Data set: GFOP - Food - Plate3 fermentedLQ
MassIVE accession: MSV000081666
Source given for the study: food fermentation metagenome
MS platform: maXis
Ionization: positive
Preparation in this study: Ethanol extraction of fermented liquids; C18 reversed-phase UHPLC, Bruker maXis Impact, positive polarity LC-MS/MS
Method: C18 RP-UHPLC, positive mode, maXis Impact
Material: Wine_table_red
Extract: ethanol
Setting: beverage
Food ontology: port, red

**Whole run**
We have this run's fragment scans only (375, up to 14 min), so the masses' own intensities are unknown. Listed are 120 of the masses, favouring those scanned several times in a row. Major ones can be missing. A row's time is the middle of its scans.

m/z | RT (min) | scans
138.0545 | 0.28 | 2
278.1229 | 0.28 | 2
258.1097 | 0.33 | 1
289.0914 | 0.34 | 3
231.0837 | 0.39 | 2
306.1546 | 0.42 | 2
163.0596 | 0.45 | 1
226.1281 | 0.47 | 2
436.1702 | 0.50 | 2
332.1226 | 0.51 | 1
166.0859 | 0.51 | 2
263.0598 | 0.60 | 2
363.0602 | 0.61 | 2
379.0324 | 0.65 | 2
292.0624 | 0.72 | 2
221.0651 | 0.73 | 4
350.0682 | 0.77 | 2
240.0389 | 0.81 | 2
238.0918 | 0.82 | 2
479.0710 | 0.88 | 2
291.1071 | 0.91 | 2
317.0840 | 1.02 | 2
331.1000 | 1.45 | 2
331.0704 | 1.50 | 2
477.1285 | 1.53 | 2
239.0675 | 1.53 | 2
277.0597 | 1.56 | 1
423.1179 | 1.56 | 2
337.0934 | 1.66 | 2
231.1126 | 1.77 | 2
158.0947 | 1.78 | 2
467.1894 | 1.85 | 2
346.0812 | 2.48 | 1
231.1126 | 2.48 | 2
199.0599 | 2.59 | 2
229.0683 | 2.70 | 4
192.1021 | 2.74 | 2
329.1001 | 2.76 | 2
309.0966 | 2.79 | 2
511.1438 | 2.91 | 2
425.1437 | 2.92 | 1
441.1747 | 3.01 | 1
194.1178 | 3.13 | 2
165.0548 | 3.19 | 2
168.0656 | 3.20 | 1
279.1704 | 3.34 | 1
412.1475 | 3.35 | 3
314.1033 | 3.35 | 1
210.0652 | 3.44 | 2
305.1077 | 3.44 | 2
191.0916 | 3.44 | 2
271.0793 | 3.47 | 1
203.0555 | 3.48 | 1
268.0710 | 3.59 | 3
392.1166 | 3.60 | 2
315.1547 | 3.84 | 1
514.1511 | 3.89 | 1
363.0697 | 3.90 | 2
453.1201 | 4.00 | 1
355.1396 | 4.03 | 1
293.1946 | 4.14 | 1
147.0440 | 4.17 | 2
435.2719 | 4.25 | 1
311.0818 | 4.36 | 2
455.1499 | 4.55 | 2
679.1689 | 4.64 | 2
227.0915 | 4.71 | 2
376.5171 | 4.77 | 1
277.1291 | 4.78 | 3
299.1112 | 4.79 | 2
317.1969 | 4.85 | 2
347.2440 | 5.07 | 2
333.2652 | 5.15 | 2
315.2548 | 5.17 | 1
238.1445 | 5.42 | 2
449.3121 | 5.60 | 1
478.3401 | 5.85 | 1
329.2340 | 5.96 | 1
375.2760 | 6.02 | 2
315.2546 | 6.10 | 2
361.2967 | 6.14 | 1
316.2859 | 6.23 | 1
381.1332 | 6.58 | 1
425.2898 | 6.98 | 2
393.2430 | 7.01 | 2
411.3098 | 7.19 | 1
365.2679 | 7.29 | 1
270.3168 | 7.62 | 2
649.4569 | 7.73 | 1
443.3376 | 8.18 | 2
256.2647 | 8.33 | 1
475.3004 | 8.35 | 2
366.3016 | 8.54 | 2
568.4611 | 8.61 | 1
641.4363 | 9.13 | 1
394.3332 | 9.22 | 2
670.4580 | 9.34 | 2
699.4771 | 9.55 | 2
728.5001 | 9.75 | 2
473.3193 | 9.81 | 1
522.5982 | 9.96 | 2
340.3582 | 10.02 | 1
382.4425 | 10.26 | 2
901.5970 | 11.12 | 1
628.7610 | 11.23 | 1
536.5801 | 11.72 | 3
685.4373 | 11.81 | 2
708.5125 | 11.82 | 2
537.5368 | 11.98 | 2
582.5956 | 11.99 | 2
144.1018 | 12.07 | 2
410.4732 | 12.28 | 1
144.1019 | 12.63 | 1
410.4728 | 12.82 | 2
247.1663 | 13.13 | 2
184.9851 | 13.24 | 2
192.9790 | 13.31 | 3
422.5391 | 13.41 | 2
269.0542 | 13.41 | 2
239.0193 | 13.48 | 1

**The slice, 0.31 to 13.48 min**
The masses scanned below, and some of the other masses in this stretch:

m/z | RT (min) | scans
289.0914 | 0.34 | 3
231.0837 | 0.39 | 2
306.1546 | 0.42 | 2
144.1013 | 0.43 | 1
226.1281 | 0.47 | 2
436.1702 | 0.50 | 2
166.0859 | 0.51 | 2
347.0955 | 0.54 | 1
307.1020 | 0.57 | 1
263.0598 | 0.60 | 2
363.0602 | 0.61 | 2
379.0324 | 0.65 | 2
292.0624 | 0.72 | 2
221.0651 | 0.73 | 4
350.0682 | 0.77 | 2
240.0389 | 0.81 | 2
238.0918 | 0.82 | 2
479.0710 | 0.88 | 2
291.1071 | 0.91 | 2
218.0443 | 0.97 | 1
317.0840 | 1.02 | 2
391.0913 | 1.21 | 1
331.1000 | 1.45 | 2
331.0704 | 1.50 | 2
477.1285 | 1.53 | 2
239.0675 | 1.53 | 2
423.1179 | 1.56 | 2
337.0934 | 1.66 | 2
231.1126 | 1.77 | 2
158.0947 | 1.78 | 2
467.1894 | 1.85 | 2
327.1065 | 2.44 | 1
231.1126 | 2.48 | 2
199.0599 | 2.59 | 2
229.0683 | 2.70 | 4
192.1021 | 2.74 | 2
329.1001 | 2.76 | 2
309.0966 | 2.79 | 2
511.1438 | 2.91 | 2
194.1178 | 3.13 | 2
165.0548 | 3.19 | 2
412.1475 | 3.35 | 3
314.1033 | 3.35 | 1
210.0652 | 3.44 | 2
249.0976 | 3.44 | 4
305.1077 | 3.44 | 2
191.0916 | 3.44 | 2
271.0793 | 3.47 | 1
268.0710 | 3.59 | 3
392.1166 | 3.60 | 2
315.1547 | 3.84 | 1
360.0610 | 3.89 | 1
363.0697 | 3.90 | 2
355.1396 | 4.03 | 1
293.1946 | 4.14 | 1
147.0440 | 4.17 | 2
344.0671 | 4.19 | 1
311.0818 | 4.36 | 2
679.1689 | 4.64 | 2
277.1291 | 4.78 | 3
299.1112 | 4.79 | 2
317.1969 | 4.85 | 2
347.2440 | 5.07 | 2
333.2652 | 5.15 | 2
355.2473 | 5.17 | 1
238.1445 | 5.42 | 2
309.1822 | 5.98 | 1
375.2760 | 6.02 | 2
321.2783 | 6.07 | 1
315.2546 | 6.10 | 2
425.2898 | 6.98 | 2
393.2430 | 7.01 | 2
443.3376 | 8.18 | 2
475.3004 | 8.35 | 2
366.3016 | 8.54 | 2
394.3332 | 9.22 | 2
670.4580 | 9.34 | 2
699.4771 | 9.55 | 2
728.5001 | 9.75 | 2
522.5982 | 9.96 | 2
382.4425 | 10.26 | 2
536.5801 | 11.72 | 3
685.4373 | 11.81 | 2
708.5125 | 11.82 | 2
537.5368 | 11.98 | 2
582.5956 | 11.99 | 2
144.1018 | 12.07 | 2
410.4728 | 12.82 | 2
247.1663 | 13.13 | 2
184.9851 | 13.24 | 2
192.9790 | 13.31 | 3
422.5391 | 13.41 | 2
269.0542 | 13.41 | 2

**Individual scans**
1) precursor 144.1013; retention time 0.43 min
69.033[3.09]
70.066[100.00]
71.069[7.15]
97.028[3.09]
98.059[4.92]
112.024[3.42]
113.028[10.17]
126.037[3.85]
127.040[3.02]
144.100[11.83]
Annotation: Best ion formula, uncertain: C7H14NO2+. Confidence 0.70.
Peaks: 70.066 C4H8N+ (loss of C3H6O2); 98.059 C5H8NO+ (loss of C2H6O)

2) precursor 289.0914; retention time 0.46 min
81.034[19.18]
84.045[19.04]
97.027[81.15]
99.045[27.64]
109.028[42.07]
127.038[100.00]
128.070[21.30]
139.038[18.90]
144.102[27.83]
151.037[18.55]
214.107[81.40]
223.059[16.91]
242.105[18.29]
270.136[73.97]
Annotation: Best ion formula, uncertain: C12H17O8+. This scan alone may not settle the call.

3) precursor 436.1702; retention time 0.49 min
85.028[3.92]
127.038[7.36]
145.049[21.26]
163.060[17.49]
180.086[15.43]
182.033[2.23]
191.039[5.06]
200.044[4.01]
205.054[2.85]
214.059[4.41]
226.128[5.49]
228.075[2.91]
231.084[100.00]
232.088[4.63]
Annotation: Candidate ion formulas, none certain: C20H26N3O8+, score 0.14. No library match.

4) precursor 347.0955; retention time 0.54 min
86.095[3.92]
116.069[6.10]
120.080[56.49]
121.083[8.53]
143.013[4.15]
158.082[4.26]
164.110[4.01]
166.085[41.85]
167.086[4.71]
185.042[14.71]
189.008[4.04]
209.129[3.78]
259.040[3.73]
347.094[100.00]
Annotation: Losses from the precursor: C6H10O5 to 185.042. By mass alone: 116.069 C5H10NO2+. No confident formula. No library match.

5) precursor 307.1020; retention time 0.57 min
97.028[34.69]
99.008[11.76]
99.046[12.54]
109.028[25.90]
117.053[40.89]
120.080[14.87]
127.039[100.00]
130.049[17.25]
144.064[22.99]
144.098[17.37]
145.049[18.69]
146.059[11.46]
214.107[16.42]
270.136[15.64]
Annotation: Losses from the precursor: C6H10O5 to 145.049, C6H12O6 to 127.039. By mass alone: 117.053 C5H9O3+, 99.008 C4H3O3+. No confident formula. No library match.

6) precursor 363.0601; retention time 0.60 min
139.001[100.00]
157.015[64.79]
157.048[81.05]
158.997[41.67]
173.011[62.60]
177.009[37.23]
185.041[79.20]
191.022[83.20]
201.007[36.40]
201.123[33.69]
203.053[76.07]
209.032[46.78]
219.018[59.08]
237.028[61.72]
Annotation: Losses from the precursor: C6H10O5 to 201.007. No confident formula. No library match.

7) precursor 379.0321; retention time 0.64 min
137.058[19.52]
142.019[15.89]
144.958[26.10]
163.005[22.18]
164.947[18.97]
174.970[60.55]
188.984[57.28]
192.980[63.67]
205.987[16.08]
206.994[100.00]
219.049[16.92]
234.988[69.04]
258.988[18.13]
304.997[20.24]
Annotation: Reads as inorganic or metal-containing ion. Confidence 0.80.

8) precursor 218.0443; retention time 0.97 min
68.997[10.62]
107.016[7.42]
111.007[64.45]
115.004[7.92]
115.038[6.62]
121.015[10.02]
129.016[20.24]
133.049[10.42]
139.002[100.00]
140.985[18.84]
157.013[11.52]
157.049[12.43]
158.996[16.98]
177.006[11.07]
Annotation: No confident formula. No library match.

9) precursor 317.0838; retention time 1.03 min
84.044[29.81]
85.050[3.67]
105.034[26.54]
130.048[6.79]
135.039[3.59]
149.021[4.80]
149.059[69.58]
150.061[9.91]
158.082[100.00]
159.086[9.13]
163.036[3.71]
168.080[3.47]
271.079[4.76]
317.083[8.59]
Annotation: No confident formula. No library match.

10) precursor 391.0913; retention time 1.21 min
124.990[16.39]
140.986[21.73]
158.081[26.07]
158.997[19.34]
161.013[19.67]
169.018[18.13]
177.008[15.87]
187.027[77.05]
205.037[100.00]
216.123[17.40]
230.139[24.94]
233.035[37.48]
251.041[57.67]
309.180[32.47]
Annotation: Candidate ion formulas, none certain: C13H19N4O8S+, score 0.10. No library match.

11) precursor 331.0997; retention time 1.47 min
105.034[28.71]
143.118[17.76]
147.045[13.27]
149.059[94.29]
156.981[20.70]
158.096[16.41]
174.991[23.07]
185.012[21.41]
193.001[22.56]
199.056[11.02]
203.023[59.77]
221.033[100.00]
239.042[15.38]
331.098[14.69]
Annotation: Losses from the precursor: C5H8O4 to 199.056. No confident formula. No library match.

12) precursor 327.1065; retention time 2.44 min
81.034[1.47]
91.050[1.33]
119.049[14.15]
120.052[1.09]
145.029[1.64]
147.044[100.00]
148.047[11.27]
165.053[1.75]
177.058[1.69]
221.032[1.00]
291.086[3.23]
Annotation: Likely Coumaroyl Hexoside, O=C(C=Cc1ccc(O)cc1)OC1OC(CO)C(O)C(O)C1O or a close isomer (C15H18O8, [M+H]+). Confidence 0.79. Class: Cinnamic acids and derivatives.
Peaks: 119.049 C8H7O+; 147.044 C9H7O2+
Chance of each structure for C15H18O8 [M+H]+: Coumaroyl Hexoside, O=C(C=Cc1ccc(O)cc1)OC1OC(CO)C(O)C(O)C1O: 32%; O=C(O)C=Cc1ccc(OC2OC(CO)C(O)C(O)C2O)cc1: 7%; O=C(C=Cc1ccccc1O)OC1OC(CO)C(O)C(O)C1O: 4%; O=C(C=Cc1ccc(O)cc1)OCC1OC(O)C(O)C(O)C1O: 3%; O=c1ccc2c(o1)CC(OC1OC(CO)C(O)C(O)C1O)C=C2: 3%; something else: 51%

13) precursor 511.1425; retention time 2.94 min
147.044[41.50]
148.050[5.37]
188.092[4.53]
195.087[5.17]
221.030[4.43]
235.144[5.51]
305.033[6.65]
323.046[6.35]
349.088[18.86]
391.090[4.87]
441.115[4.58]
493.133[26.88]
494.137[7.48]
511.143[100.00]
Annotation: Likely O=C(C=Cc1ccc(O)cc1)OCC1OC(O)C(OC2OC(CO)C(O)C(O)C2O)C(O)C1O or a close isomer (C21H28O13, [M+Na]+). Confidence 0.73. Class: Cinnamic acids and derivatives.
Peaks: 147.044 C9H7O2+; 195.087 C7H15O6+; 221.030 C7H9O8+; 349.088 C15H18NaO8+; 391.090 C15H19O12+; 493.133 C21H26NaO12+ (loss of H2O); 511.143 C21H28NaO13+ (precursor)
Chance of each structure for C21H28O13 [M+Na]+: O=C(C=Cc1ccc(O)cc1)OCC1OC(O)C(OC2OC(CO)C(O)C(O)C2O)C(O)C1O: 18%; something else: 82%

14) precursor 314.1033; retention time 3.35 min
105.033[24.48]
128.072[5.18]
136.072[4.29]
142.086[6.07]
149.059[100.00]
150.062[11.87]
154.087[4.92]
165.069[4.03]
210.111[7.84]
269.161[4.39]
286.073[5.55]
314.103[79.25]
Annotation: Candidate ion formulas, none certain: C17H16NO5+, score 0.73. The first would be C17H15NO5 as [M+H]+. Assuming C17H16NO5+: fragments: 286.073 C15H12NO5+, 165.069 C13H9+, 149.059 C9H9O2+, 105.033 C7H5O+. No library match.

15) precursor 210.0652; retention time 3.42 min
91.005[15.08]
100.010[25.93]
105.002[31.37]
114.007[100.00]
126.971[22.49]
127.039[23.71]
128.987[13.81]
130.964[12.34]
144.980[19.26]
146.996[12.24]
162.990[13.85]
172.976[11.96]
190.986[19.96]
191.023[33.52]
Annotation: Reads as metal adduct ion. Confidence 0.50.

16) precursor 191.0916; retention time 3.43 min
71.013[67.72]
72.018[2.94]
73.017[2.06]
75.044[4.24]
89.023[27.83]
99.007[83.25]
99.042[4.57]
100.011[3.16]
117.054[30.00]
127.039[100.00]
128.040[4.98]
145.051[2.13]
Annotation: [M+H]+ of C8H14O5, probably CCOC(=O)CC(O)C(=O)OCC. Confidence 0.82. Class: Hydroxy acids and derivatives.
Peaks: 71.013 C3H3O2+; 75.044 C3H7O2+; 89.023 C3H5O3+; 99.007 C4H3O3+; 117.054 C5H9O3+ (loss of C3H6O2); 127.039 C6H7O3+
Chance of each structure for C8H14O5 [M+H]+: CCOC(=O)CC(O)C(=O)OCC: 82%; something else: 18%

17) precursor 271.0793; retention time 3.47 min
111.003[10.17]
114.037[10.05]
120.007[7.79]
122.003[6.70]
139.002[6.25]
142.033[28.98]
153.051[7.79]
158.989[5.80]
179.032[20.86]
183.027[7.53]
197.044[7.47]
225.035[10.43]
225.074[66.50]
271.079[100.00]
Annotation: Likely formula C10H16O7 ([M+Na]+, ion C10H16NaO7+). Confidence 0.90. Class: Carboxylic acids and derivatives. This ion alone may not settle the call.
Peaks: 153.051 C6H10NaO3+; 158.989 C3H4NaO6+; 179.032 C7H8NaO4+ (loss of C3H8O3); 183.027 C6H8NaO5+ (loss of C4H8O2); 225.035 C8H10NaO6+ (loss of C2H6O); 225.074 C9H14NaO5+ (loss of CH2O2); 271.079 C10H16NaO7+ (precursor)

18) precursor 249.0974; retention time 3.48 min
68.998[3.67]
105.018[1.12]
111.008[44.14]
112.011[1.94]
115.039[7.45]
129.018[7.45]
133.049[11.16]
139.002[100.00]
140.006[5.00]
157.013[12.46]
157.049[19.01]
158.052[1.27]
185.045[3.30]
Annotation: Comes out with scan 17, and together they fit one molecule, C10H16O7, as [M+Na]+ there and [M+H]+ here. That would make the ion C10H17O7+.

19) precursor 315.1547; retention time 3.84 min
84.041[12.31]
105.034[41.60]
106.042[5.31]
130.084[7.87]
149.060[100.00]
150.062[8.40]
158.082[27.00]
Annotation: Best ion formula, uncertain: C17H24NaO4+. Confidence 0.54.
Peaks: 105.034 C7H5O+; 149.060 C9H9O2+
Chance of each structure for C17H24O4 [M+Na]+: 2-octanoyloxyethyl benzoate, CCCCCCCC(=O)OCCOC(=O)c1ccccc1: 36%; 2-(2-ethylhexanoyloxy)ethyl benzoate, CCCCC(CC)C(=O)OCCOC(=O)c1ccccc1: 5%; something else: 59%

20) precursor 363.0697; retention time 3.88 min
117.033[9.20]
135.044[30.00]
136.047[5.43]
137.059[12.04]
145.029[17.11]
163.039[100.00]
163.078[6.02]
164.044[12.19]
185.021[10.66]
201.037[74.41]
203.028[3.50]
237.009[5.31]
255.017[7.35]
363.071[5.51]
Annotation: Best ion formula, uncertain: C15H16NaO9+. Confidence 0.79.
Peaks: 117.033 C8H5O+; 135.044 C8H7O2+; 145.029 C9H5O2+; 163.039 C9H7O3+; 185.021 C9H6NaO3+; 201.037 C6H10NaO6+; 363.071 C15H16NaO9+ (precursor)
Chance of each structure for C15H16O9 [M+Na]+: CC(=O)OCC(OC(=O)C=Cc1ccc(O)c(O)c1)C(O)C(=O)O: 13%; CCOC(C(=O)O)C(OC(=O)C=Cc1ccc(O)c(O)c1)C(=O)O: 9%; CCOC(=O)C(OC(=O)C=Cc1ccc(O)c(O)c1)C(O)C(=O)O: 5%; O=C(C=Cc1ccc(O)c(O)c1)OCC(O)C1OC(=O)C(O)C1O: 4%; CCOC(=O)C(O)C(OC(=O)C=Cc1ccc(O)c(O)c1)C(=O)O: 3%; something else: 66%

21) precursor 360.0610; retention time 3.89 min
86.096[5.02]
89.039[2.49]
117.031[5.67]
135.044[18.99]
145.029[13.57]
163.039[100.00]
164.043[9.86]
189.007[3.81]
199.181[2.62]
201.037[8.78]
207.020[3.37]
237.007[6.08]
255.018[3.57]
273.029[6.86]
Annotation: By mass alone: 86.096 C5H12N+. No confident formula. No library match.

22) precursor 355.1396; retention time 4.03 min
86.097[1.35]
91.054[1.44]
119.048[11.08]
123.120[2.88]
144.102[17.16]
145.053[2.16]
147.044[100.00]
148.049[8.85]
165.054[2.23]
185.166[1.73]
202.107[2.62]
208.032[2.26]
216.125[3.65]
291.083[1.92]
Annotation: Candidate ion formulas, none certain: C18H19N4O4+, score 0.43. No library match.

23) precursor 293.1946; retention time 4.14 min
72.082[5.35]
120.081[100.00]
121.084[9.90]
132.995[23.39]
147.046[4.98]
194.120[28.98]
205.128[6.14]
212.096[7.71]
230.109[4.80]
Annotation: By mass alone: 120.081 C8H10N+, 72.082 C4H10N+. Commonly read as 120.081 (phenylalanine immonium), though other structures fit. No confident formula. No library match.

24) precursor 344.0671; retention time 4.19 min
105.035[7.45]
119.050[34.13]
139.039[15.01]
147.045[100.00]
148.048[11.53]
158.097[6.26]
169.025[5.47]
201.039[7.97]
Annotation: By mass alone: 158.097 C11H12N+. No confident formula. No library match.

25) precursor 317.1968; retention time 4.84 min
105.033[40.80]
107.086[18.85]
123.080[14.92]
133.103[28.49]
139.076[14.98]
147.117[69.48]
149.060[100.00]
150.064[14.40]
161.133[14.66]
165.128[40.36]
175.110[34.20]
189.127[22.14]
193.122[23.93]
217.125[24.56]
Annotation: By mass alone: 161.133 C12H17+, 147.117 C11H15+, 107.086 C8H11+. Candidate ion formulas, none certain: C17H25N4O2+, score 0.10. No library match.

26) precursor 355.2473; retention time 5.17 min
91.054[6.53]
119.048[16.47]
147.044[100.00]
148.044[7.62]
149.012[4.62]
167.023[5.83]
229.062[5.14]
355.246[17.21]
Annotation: Composition C18H36NaO5+; not identified further. This ion alone may not settle the call.

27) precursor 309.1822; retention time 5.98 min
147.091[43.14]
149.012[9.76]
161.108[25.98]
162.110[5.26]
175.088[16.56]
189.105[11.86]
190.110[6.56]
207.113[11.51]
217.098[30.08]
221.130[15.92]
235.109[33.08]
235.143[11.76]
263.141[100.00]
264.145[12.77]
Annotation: Losses from the precursor: C2H6O to 263.141. Candidate ion formulas, none certain: C16H25N2O4+, score 0.15. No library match.

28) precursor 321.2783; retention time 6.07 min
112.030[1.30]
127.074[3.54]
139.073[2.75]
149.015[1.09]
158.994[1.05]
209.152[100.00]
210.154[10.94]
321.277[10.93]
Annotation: Candidate ion formulas, none certain: C21H37O2+, score 0.60. The first would be C21H36O2 as [M+H]+. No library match.

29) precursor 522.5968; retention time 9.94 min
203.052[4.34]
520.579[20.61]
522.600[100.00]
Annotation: Composition C36H76N+; not identified further.

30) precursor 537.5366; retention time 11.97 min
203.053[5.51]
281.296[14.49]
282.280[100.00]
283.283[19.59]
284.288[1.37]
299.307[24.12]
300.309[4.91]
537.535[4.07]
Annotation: [M+H]+ of C34H68N2O2; a weak lead is N-[2-(hexadecanoylamino)ethyl]hexadecanamide, CCCCCCCCCCCCCCCC(=O)NCCNC(=O)CCCCCCCCCCCCCCC or something close to it. Confidence 0.68. Class: Fatty Acyls.
Peaks: 281.296 C18H37N2+; 282.280 C18H36NO+; 299.307 C18H39N2O+; 537.535 C34H69N2O2+ (precursor)

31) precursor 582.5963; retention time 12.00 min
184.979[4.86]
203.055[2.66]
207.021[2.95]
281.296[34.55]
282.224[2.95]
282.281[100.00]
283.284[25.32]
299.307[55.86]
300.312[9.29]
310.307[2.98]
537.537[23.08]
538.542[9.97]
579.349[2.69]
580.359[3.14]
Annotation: Likely N-[2-(hexadecanoylamino)ethyl]octadecanamide, CCCCCCCCCCCCCCCCCC(=O)NCCNC(=O)CCCCCCCCCCCCCCC or a close isomer (C36H72N2O2, [M+NH4]+). Confidence 0.71.
Peaks: 281.296 C18H37N2+; 282.281 C18H36NO+; 299.307 C18H39N2O+; 537.537 C34H69N2O2+ (loss of C2H7N)

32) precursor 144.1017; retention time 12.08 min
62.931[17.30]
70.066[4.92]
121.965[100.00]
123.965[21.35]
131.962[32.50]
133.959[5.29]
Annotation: Reads as inorganic or metal-containing ion. Confidence 0.80.

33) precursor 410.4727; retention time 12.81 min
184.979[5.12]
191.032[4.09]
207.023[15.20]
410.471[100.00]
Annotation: Best ion formula, uncertain: C28H60N+.

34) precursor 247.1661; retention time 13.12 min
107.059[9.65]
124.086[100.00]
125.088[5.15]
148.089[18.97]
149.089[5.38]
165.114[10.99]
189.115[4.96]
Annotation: Best ion formula, uncertain: C12H19N6+. Confidence 0.74.
Peaks: 124.086 C6H10N3+; 165.114 C8H13N4+ (loss of C4H6N2); 189.115 C10H13N4+ (loss of C2H6N2)

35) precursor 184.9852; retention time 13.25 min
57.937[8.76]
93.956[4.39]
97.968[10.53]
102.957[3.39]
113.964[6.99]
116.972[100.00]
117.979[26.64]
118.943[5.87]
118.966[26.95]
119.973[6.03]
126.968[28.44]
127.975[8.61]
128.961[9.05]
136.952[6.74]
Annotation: Reads as inorganic or metal-containing ion. Confidence 0.80.

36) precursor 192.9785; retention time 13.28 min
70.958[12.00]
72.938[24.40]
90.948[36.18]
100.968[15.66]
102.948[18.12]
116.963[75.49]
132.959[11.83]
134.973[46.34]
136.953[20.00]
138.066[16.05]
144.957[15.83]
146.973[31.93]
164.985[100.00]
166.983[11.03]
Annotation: Reads as inorganic or metal-containing ion. Confidence 0.80.

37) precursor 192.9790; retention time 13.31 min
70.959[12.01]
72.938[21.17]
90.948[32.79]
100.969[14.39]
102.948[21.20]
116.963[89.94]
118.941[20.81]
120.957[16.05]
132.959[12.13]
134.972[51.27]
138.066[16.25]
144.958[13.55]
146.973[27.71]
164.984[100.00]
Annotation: Reads as inorganic or metal-containing ion. Confidence 0.80.

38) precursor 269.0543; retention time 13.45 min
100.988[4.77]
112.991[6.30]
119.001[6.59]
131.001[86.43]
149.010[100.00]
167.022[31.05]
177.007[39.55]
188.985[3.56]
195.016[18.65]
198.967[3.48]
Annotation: Reads as metal adduct ion. Confidence 0.70.

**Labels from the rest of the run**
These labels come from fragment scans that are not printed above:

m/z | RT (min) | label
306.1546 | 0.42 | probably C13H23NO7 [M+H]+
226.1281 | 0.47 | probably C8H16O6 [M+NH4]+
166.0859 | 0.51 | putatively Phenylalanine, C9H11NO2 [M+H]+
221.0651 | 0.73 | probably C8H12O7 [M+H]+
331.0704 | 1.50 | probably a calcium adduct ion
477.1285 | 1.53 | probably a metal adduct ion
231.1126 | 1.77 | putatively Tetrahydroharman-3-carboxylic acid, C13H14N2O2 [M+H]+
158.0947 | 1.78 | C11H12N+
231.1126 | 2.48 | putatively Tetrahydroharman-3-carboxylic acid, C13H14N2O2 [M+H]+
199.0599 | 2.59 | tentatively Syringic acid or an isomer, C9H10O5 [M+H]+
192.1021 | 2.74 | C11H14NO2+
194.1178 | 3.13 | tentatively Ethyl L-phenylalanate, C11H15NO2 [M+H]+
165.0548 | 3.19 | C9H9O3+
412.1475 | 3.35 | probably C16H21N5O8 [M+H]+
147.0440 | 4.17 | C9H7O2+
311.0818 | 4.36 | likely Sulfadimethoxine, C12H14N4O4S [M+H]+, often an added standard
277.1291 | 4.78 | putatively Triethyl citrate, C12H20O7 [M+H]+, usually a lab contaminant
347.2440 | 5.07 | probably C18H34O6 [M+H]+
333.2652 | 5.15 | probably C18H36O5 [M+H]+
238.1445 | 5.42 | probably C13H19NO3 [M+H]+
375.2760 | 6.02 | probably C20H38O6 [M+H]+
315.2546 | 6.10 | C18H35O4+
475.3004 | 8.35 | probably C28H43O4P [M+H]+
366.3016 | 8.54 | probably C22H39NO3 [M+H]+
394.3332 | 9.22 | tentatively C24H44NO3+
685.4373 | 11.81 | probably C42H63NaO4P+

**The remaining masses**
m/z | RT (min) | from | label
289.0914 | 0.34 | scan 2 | tentatively C12H17O8+
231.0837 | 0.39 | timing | probably [M+Na]+ of the molecule that gives 226.1281 (C8H16O6)
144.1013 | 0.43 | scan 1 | tentatively C7H14NO2+
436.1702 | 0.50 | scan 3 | unknown
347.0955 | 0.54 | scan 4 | unknown
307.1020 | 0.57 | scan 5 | unknown
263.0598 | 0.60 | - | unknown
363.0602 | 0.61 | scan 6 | unknown
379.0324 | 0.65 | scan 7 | probably an inorganic or metal-containing ion
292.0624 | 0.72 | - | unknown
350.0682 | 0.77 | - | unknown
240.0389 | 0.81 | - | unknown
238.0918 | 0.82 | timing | probably [M+NH4]+ of the molecule that gives 221.0651 (C8H12O7)
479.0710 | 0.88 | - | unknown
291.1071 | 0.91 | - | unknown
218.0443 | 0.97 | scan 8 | unknown
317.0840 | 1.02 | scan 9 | unknown
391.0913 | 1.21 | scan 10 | unknown
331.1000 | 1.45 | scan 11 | unknown
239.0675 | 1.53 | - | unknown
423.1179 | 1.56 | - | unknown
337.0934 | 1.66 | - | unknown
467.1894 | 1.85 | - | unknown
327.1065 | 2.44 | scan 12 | likely Coumaroyl Hexoside or an isomer, C15H18O8 [M+H]+
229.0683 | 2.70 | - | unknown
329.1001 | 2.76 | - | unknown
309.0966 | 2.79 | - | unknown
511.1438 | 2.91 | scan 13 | likely O=C(C=Cc1ccc(O)cc1)OCC1OC(O)C(OC2OC(CO)C(O)C(O)C2O)C(O)C1O or an isomer, C21H28O13 [M+Na]+
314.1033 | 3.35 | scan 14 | unknown
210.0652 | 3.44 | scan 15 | probably a metal adduct ion
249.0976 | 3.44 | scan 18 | probably C10H16O7 [M+H]+ (the spectrum may be mixed)
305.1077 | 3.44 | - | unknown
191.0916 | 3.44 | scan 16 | likely CCOC(=O)CC(O)C(=O)OCC, C8H14O5 [M+H]+
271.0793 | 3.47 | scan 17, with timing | probably [M+Na]+ of the molecule that gives 249.0976 (C10H16O7)
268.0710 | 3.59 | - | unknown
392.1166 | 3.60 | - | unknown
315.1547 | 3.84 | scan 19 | tentatively C17H24NaO4+
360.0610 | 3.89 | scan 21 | unknown
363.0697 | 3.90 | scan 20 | tentatively C15H16NaO9+
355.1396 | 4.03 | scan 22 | unknown
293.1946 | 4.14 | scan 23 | unknown
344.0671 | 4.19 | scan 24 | unknown
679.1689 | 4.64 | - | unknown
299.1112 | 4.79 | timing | probably [M+Na]+ of the molecule that gives 277.1291 (putatively Triethyl citrate), usually a lab contaminant
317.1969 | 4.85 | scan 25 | unknown
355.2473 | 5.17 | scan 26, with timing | probably [M+Na]+ of the molecule that gives 333.2652 (C18H36O5)
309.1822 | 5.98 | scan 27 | unknown
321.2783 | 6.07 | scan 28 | unknown
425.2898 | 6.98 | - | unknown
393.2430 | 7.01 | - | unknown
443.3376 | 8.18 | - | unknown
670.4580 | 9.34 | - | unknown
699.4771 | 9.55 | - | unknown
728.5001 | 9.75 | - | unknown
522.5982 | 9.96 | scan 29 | probably C36H76N+
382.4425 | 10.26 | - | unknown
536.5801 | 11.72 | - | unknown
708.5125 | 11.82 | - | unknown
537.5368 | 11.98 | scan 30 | tentatively N-[2-(hexadecanoylamino)ethyl]hexadecanamide or an isomer, C34H68N2O2 [M+H]+, usually a lab contaminant
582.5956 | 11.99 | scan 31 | likely N-[2-(hexadecanoylamino)ethyl]octadecanamide or an isomer, C36H72N2O2 [M+NH4]+, usually a lab contaminant
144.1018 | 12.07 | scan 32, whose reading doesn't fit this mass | unknown
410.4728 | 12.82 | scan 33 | tentatively C28H60N+
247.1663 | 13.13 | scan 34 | tentatively C12H19N6+
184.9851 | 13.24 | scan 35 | probably an inorganic or metal-containing ion
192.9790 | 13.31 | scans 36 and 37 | probably an inorganic or metal-containing ion
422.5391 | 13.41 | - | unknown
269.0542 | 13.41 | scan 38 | probably a metal adduct ion

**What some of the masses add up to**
- At 0.47 min, 2 masses probably come from one molecule, C8H16O6: 226.1281 [M+NH4]+ and 231.0837 [M+Na]+.
- At 0.73 min, 2 masses probably come from one molecule, C8H12O7: 221.0651 [M+H]+ and 238.0918 [M+NH4]+.
- At 3.44 min, 2 masses probably come from one molecule, C10H16O7: 249.0976 [M+H]+ and 271.0793 [M+Na]+.
- At 4.78 min, 2 masses probably come from one molecule, putatively Triethyl citrate (C12H20O7), usually a lab contaminant: 277.1291 [M+H]+ and 299.1112 [M+Na]+.
- At 5.15 min, 2 masses probably come from one molecule, C18H36O5: 333.2652 [M+H]+ and 355.2473 [M+Na]+.